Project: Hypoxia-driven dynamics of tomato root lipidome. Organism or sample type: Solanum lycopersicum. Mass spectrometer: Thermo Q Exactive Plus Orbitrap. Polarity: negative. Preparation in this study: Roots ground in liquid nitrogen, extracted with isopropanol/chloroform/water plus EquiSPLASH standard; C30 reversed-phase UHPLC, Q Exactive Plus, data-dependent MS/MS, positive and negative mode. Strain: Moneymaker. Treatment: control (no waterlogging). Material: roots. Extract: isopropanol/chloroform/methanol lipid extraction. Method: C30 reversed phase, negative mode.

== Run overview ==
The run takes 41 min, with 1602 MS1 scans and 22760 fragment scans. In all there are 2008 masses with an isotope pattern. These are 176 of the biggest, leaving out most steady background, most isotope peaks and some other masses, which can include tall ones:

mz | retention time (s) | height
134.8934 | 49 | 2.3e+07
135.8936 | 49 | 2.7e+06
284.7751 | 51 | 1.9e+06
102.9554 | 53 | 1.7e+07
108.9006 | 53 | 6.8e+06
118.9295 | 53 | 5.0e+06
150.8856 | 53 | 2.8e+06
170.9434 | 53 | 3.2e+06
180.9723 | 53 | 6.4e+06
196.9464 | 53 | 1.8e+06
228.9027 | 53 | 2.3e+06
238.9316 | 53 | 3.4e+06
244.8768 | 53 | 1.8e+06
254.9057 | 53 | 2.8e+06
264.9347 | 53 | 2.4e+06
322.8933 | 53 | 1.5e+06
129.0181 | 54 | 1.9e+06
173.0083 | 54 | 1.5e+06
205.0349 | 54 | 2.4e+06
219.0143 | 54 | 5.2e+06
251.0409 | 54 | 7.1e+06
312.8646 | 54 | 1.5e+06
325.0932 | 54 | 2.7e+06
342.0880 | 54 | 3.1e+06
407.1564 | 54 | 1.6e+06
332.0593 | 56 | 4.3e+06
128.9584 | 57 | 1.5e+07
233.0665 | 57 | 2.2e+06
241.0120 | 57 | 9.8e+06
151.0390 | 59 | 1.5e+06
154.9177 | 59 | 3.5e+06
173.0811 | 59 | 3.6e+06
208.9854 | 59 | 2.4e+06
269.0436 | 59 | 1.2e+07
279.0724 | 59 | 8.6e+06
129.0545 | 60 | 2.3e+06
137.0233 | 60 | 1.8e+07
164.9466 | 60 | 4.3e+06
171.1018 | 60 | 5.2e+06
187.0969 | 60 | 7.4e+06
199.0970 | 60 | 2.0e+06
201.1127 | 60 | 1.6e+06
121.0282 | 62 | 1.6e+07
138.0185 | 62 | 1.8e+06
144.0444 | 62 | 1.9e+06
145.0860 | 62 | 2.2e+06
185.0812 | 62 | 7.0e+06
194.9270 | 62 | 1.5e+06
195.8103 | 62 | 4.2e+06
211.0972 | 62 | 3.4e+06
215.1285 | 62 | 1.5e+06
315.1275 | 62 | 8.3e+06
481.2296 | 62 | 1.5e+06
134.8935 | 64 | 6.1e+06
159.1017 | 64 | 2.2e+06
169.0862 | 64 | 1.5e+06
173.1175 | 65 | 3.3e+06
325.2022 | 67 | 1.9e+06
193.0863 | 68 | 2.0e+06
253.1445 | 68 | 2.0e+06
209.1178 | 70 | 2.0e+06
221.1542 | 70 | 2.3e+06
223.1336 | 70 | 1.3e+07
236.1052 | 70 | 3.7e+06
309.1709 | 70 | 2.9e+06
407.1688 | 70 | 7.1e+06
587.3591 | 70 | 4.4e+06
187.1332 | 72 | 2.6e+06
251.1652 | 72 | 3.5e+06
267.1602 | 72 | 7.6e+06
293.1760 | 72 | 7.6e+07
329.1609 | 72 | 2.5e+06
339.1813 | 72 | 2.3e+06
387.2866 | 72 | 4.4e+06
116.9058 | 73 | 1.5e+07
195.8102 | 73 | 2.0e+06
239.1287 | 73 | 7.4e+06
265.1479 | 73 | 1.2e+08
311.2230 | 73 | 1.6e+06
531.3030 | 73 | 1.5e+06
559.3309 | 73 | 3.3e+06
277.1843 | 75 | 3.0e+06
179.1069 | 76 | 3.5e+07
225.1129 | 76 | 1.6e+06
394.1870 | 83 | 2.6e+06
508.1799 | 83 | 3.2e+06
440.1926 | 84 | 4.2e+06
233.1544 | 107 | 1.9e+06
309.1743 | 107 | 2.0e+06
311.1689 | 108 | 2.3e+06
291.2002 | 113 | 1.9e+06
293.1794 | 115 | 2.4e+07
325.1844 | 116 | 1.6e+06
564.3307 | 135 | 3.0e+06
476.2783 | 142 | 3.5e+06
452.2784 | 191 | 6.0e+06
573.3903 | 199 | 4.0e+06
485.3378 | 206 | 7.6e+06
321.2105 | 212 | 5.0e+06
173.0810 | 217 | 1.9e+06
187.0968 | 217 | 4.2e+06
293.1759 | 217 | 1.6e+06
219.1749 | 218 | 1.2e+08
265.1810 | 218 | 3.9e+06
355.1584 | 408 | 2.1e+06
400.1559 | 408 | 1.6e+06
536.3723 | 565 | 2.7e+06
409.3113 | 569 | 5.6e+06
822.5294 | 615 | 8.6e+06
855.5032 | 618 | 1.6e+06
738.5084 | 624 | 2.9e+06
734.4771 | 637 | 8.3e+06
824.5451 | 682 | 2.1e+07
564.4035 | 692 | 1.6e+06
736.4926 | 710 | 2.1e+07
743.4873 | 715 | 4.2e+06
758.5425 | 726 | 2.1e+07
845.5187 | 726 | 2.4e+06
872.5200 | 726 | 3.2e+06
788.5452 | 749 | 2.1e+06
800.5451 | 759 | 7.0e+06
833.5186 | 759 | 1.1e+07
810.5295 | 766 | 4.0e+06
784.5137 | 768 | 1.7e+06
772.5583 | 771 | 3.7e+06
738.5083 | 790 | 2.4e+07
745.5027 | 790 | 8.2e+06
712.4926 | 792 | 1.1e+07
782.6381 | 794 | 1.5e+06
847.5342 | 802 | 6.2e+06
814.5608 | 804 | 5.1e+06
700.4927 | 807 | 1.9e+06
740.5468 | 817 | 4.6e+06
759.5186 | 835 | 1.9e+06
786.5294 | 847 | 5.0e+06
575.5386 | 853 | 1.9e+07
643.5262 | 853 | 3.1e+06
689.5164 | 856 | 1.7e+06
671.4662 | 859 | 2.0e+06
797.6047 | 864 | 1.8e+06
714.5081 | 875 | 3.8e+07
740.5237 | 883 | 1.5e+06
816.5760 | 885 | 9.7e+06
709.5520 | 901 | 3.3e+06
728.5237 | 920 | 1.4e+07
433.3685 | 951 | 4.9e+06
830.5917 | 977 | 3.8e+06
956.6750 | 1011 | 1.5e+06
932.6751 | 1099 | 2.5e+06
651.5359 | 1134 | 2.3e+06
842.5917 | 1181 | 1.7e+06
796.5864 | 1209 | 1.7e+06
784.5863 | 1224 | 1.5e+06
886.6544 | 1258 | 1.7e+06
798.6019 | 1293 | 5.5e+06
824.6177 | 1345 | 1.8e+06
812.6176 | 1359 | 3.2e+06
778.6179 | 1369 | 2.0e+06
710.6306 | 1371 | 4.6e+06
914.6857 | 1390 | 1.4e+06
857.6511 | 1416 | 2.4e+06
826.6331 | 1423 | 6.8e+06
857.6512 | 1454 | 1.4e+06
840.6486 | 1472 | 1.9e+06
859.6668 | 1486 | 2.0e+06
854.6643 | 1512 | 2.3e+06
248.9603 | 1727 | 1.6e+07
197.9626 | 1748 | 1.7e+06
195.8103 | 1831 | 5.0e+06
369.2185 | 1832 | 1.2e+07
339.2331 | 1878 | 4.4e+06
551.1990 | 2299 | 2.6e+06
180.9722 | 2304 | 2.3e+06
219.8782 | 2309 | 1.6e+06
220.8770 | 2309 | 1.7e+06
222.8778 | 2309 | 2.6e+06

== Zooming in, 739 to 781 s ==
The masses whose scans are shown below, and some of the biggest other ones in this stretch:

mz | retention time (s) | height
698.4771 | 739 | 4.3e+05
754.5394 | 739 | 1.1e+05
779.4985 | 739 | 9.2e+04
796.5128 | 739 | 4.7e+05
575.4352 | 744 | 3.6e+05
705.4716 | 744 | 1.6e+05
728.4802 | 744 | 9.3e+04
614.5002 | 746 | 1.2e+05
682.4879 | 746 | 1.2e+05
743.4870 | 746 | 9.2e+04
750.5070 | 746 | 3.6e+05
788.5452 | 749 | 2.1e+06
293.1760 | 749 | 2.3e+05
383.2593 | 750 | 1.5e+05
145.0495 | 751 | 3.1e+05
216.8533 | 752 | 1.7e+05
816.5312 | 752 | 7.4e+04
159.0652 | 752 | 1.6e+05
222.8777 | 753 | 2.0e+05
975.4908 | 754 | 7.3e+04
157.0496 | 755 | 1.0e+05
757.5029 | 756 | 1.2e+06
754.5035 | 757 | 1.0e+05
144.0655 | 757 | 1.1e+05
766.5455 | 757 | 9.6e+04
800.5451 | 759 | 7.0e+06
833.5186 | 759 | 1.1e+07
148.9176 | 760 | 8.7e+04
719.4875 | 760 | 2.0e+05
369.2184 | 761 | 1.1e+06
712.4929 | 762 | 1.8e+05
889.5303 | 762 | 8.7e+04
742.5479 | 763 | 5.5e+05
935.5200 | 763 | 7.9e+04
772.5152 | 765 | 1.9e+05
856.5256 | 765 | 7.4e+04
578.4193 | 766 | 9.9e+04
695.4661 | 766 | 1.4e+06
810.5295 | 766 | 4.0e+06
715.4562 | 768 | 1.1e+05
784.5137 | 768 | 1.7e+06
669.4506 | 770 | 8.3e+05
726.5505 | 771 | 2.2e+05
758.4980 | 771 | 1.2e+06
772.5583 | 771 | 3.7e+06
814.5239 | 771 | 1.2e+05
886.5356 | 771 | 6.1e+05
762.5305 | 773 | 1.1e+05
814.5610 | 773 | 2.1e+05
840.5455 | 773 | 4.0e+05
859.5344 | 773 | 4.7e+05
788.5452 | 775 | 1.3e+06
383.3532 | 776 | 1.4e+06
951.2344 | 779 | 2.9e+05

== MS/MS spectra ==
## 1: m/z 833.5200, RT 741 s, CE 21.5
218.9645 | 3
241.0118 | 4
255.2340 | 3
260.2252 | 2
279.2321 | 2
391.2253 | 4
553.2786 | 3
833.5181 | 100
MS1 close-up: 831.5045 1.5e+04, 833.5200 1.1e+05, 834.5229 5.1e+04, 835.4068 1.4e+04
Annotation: phosphatidylinositol; PI 16:0_18:2; C43H79O13P; [M-H]-.
Peak assignments:
  241.0118: C6H10O8P-
  279.2321: C18H31O2-
  391.2253: C19H36O6P-
  553.2786: C25H46O11P-
  833.5181: C43H78O13P- (precursor)

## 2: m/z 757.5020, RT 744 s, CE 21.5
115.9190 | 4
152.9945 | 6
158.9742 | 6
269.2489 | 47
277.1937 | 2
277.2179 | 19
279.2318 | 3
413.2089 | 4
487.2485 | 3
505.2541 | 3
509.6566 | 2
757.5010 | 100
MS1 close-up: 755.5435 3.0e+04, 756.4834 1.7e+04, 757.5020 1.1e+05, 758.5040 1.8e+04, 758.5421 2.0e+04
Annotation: Lipid: PG 17:0_18:3 (C41H75O10P, [M-H]-).
Peak assignments:
  269.2489: C17H33O2-
  277.1937: C14H30O3P-
  277.2179: C18H29O2-
  413.2089: C21H34O6P-
  757.5010: C41H74O10P- (precursor)

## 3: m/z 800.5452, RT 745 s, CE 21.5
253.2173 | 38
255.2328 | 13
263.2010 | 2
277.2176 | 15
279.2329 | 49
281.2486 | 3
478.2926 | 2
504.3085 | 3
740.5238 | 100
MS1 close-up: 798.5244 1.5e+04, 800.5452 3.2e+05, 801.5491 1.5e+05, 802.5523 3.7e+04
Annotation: phosphatidylcholine; PC 16:1_18:2; C42H78NO8P; [M+HCOO]-.
Peak assignments:
  253.2173: C16H29O2-
  255.2328: C16H31O2-
  277.2176: C18H29O2-
  279.2329: C18H31O2-
  740.5238: C41H75NO8P- (C2H4O2 lost)

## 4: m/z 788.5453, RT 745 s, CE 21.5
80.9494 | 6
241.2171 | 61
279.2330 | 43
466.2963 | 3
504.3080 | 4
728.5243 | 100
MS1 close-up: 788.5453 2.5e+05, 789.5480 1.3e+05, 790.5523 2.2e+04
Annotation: PC 15:0_18:2, C41H78NO8P, [M+HCOO]-; phosphatidylcholine by its class-specific fragments.
Peak assignments:
  241.2171: C15H29O2-
  279.2330: C18H31O2-
  728.5243: C40H75NO8P- (C2H4O2 lost)

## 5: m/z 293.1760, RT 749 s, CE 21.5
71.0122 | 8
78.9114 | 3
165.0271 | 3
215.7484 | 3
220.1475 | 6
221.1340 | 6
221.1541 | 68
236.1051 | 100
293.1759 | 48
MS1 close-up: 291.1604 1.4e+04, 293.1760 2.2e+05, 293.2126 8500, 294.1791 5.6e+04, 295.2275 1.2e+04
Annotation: The ion is C17H25O4-.
Peak assignments:
  221.1340: C17H17-
  221.1541: C14H21O2- (C3H4O2 lost)
  236.1051: C13H16O4-•
  293.1759: C17H25O4- (precursor)

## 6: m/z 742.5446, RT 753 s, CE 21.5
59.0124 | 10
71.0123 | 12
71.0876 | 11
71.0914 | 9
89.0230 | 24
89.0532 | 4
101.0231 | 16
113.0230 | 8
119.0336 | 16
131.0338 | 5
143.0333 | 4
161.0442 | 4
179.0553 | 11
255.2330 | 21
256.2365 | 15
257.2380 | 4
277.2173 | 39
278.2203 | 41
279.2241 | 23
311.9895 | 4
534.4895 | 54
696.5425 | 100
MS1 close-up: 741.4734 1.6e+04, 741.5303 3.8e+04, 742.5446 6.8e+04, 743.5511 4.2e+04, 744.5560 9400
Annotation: C41H76NO10-; most likely C40H75NO8 as [M+HCOO]-. No structure assigned. Likely class: Sphingolipids.
Peak assignments:
  71.0876: C5H11-
  179.0553: C6H11O6-
  255.2330: C16H31O2-
  277.2173: C18H29O2-
  534.4895: C34H64NO3-
  696.5425: C40H74NO8- (CH2O2 lost)

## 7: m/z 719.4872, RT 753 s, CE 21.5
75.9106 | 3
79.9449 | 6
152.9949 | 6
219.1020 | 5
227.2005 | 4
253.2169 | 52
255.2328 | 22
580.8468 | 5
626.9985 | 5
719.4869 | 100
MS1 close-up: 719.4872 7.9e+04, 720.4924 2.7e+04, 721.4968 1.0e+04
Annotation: PG 16:0_16:1, C38H73O10P, [M-H]-; phosphatidylglycerol (or its isomer BMP) by its class-specific fragments. Double-bond positions are not determined.
Peak assignments:
  152.9949: C3H6O5P-
  219.1020: C13H15O3-
  253.2169: C16H29O2-
  255.2328: C16H31O2-
  719.4869: C38H72O10P- (precursor)

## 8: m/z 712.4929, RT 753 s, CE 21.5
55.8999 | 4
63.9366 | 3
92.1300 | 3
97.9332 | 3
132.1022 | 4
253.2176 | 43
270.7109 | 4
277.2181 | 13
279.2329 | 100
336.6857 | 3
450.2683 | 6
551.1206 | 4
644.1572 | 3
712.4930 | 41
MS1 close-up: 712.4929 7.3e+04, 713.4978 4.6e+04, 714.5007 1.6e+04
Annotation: C39H71NO8P-; most likely C39H72NO8P as [M-H]-. No structure assigned. Likely class: Glycerophospholipids.
Peak assignments:
  132.1022: C6H14NO2-
  253.2176: C16H29O2-
  277.2181: C18H29O2-
  279.2329: C18H31O2-
  712.4930: C39H71NO8P- (precursor)

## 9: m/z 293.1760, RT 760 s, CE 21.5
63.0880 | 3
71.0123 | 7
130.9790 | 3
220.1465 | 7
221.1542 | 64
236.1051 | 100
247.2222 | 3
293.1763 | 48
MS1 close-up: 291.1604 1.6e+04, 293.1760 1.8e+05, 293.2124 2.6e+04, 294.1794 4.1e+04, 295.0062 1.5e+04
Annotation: The ion is C17H25O4-.
Peak assignments:
  221.1542: C14H21O2- (C3H4O2 lost)
  236.1051: C13H16O4-•
  293.1763: C17H25O4- (precursor)

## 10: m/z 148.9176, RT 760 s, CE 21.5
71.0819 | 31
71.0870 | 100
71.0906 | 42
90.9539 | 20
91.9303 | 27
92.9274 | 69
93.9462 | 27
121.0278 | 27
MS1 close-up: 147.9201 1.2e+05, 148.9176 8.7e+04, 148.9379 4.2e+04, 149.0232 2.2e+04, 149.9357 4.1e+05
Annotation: Reads as inorganic or metal-containing ion. This scan alone may not settle the call.

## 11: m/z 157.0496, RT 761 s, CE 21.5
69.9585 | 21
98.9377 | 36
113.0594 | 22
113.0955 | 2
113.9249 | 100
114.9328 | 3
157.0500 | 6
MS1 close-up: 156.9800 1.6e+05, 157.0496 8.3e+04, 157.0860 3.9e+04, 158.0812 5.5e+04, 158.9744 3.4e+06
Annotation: Reads as inorganic or metal-containing ion. The spectrum may be mixed.

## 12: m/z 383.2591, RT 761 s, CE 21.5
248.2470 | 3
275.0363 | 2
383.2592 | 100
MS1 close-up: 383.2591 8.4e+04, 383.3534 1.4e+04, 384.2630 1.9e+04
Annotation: Best ion formula, uncertain: C25H35O3-. This scan alone may not settle the call.

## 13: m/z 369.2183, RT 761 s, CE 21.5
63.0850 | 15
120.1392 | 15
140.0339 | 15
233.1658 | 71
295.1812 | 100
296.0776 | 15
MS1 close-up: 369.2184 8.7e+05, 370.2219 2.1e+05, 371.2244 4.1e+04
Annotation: Best ion formula, uncertain: C22H29N2O3-. This scan alone may not settle the call.
Peak assignments:
  233.1658: C14H21N2O-
  295.1812: C19H23N2O- (C3H6O2 lost)

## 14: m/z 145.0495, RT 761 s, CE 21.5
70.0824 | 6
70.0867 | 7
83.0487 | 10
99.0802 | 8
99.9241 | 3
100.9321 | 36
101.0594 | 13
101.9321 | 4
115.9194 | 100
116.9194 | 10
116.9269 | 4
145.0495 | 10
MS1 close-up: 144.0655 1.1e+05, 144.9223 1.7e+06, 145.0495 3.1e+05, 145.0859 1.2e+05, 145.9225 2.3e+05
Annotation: Reads as inorganic or metal-containing ion. The spectrum may be mixed.

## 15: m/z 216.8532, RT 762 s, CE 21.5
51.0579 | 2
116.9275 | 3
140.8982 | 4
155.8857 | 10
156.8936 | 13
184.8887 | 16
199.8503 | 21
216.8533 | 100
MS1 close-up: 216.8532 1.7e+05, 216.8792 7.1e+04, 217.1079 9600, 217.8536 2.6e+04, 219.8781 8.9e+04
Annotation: Reads as inorganic or metal-containing ion.

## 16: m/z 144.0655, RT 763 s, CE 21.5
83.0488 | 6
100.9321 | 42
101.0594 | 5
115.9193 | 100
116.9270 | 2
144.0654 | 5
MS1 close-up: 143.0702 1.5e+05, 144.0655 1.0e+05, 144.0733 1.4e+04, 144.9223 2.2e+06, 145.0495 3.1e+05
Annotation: Reads as inorganic or metal-containing ion.

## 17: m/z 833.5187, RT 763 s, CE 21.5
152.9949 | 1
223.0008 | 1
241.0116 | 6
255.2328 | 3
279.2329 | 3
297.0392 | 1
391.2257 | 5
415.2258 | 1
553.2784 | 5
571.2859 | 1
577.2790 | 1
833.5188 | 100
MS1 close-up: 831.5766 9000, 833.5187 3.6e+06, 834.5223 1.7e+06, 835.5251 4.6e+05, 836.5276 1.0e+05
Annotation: [M-H]- of PI 16:0_18:2, C43H79O13P (rule-based lipid annotation). Chain lengths come from the fragments; sn-positions and double-bond positions are open.
Peak assignments:
  152.9949: C3H6O5P-
  223.0008: C6H8O7P-
  241.0116: C6H10O8P-
  255.2328: C16H31O2-
  279.2329: C18H31O2-
  391.2257: C19H36O6P-
  415.2258: C21H36O6P-
  553.2784: C25H46O11P-
  577.2790: C27H46O11P-
  833.5188: C43H78O13P- (precursor)

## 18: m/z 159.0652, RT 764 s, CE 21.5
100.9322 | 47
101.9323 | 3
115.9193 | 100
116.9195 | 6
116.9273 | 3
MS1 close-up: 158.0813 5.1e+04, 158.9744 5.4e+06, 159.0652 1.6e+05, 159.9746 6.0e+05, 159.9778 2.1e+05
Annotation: Reads as inorganic or metal-containing ion. The spectrum may be mixed.

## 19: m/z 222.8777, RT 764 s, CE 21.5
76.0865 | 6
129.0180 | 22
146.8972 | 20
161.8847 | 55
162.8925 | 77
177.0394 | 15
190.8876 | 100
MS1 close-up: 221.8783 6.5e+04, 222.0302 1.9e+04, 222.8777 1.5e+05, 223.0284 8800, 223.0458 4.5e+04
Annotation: Reads as inorganic or metal-containing ion.

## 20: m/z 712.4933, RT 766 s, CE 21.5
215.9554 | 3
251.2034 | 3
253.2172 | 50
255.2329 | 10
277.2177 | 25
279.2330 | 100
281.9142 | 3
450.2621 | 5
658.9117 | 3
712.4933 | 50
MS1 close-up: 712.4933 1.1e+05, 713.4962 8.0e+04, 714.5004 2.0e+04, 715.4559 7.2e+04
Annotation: C39H71NO8P-; most likely C39H72NO8P as [M-H]-. No structure assigned.
Peak assignments:
  253.2172: C16H29O2-
  255.2329: C16H31O2-
  277.2177: C18H29O2-
  279.2330: C18H31O2-
  450.2621: C21H41NO7P-
  712.4933: C39H71NO8P- (precursor)

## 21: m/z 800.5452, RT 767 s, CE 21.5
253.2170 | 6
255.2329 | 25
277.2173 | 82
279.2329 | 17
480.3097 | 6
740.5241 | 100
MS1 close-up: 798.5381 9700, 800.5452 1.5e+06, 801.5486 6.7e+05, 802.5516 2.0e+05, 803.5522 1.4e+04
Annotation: [M+HCOO]- of PC 16:0_18:3, C42H78NO8P (rule-based lipid annotation).
Peak assignments:
  253.2170: C16H29O2-
  255.2329: C16H31O2-
  277.2173: C18H29O2-
  279.2329: C18H31O2-
  480.3097: C23H47NO7P-
  740.5241: C41H75NO8P- (C2H4O2 lost)

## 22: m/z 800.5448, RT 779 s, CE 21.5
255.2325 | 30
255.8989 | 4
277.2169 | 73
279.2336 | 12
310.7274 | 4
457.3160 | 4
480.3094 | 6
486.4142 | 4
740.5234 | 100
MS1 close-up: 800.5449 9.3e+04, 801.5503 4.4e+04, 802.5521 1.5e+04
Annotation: Level 3: PC 16:0_18:3 | C42H78NO8P | [M+HCOO]-.
Peak assignments:
  255.2325: C16H31O2-
  277.2169: C18H29O2-
  279.2336: C18H31O2-
  457.3160: C25H45O7-
  480.3094: C23H47NO7P-
  740.5234: C41H75NO8P- (C2H4O2 lost)

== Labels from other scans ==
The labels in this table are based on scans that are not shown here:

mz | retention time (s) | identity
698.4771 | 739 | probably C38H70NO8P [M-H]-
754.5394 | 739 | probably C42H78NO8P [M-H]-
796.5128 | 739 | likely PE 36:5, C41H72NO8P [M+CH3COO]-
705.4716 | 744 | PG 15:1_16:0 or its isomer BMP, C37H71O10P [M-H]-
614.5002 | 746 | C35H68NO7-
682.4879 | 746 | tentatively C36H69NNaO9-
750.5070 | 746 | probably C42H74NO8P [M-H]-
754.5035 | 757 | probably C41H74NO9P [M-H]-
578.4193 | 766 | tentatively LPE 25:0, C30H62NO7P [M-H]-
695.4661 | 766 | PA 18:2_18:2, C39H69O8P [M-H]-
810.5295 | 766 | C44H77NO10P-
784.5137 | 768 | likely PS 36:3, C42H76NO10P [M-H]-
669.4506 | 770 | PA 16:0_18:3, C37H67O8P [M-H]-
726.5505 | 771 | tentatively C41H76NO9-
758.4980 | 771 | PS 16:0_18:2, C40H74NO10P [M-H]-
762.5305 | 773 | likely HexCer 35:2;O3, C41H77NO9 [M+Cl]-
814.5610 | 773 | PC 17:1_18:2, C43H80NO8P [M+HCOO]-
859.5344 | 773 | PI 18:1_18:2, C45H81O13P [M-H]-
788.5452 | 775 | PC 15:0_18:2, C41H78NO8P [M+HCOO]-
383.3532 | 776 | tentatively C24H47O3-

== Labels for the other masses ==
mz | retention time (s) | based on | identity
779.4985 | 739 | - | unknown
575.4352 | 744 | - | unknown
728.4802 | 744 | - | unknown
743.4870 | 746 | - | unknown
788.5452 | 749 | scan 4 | PC 15:0_18:2, C41H78NO8P [M+HCOO]-
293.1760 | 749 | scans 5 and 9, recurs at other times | C17H25O4- (perhaps background, or a peak's tail)
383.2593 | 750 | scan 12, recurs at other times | tentatively C25H35O3- (perhaps background, or a peak's tail)
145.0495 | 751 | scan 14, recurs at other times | probably an inorganic or metal-containing ion (perhaps background, or a peak's tail)
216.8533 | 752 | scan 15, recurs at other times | probably an inorganic or metal-containing ion (perhaps background, or a peak's tail)
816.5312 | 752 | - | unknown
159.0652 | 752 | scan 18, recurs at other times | probably an inorganic or metal-containing ion (perhaps background, or a peak's tail)
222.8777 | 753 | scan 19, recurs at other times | probably an inorganic or metal-containing ion (perhaps background, or a peak's tail)
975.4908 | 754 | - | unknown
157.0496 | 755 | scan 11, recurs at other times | probably an inorganic or metal-containing ion (perhaps background, or a peak's tail)
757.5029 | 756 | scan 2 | PG 17:0_18:3 or its isomer BMP, C41H75O10P [M-H]-
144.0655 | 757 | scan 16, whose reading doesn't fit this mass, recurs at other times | unknown (perhaps background, or a peak's tail)
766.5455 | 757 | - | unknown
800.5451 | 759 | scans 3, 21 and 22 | PC 16:1_18:2, C42H78NO8P [M+HCOO]-
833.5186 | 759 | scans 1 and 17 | PI 16:0_18:2, C43H79O13P [M-H]-
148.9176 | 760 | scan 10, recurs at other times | probably an inorganic or metal-containing ion (perhaps background, or a peak's tail)
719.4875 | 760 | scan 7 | PG 16:0_16:1 or its isomer BMP, C38H73O10P [M-H]-
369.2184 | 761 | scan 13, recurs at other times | tentatively C22H29N2O3- (perhaps background, or a peak's tail)
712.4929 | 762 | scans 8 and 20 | probably C39H72NO8P [M-H]-
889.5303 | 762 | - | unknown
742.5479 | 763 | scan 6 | probably C40H75NO8 [M+HCOO]-
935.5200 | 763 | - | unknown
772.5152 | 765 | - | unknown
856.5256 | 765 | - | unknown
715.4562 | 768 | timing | probably [M+HCOO]- of the molecule that gives 669.4506 (PA 16:0_18:3)
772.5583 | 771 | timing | probably [M+HCOO]- of the molecule that gives 762.5305 (likely HexCer 35:2;O3)
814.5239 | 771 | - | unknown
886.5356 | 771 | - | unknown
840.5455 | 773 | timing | probably [M+CF3COO]- of the molecule that gives 762.5305 (likely HexCer 35:2;O3)
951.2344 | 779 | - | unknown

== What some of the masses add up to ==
- At 770 s, 2 masses probably come from one molecule, PA 16:0_18:3 (C37H67O8P): 669.4506 [M-H]- and 715.4562 [M+HCOO]-.
- At 773 s, 3 masses probably come from one molecule, likely HexCer 35:2;O3 (C41H77NO9): 762.5305 [M+Cl]-, 772.5583 [M+HCOO]- and 840.5455 [M+CF3COO]-.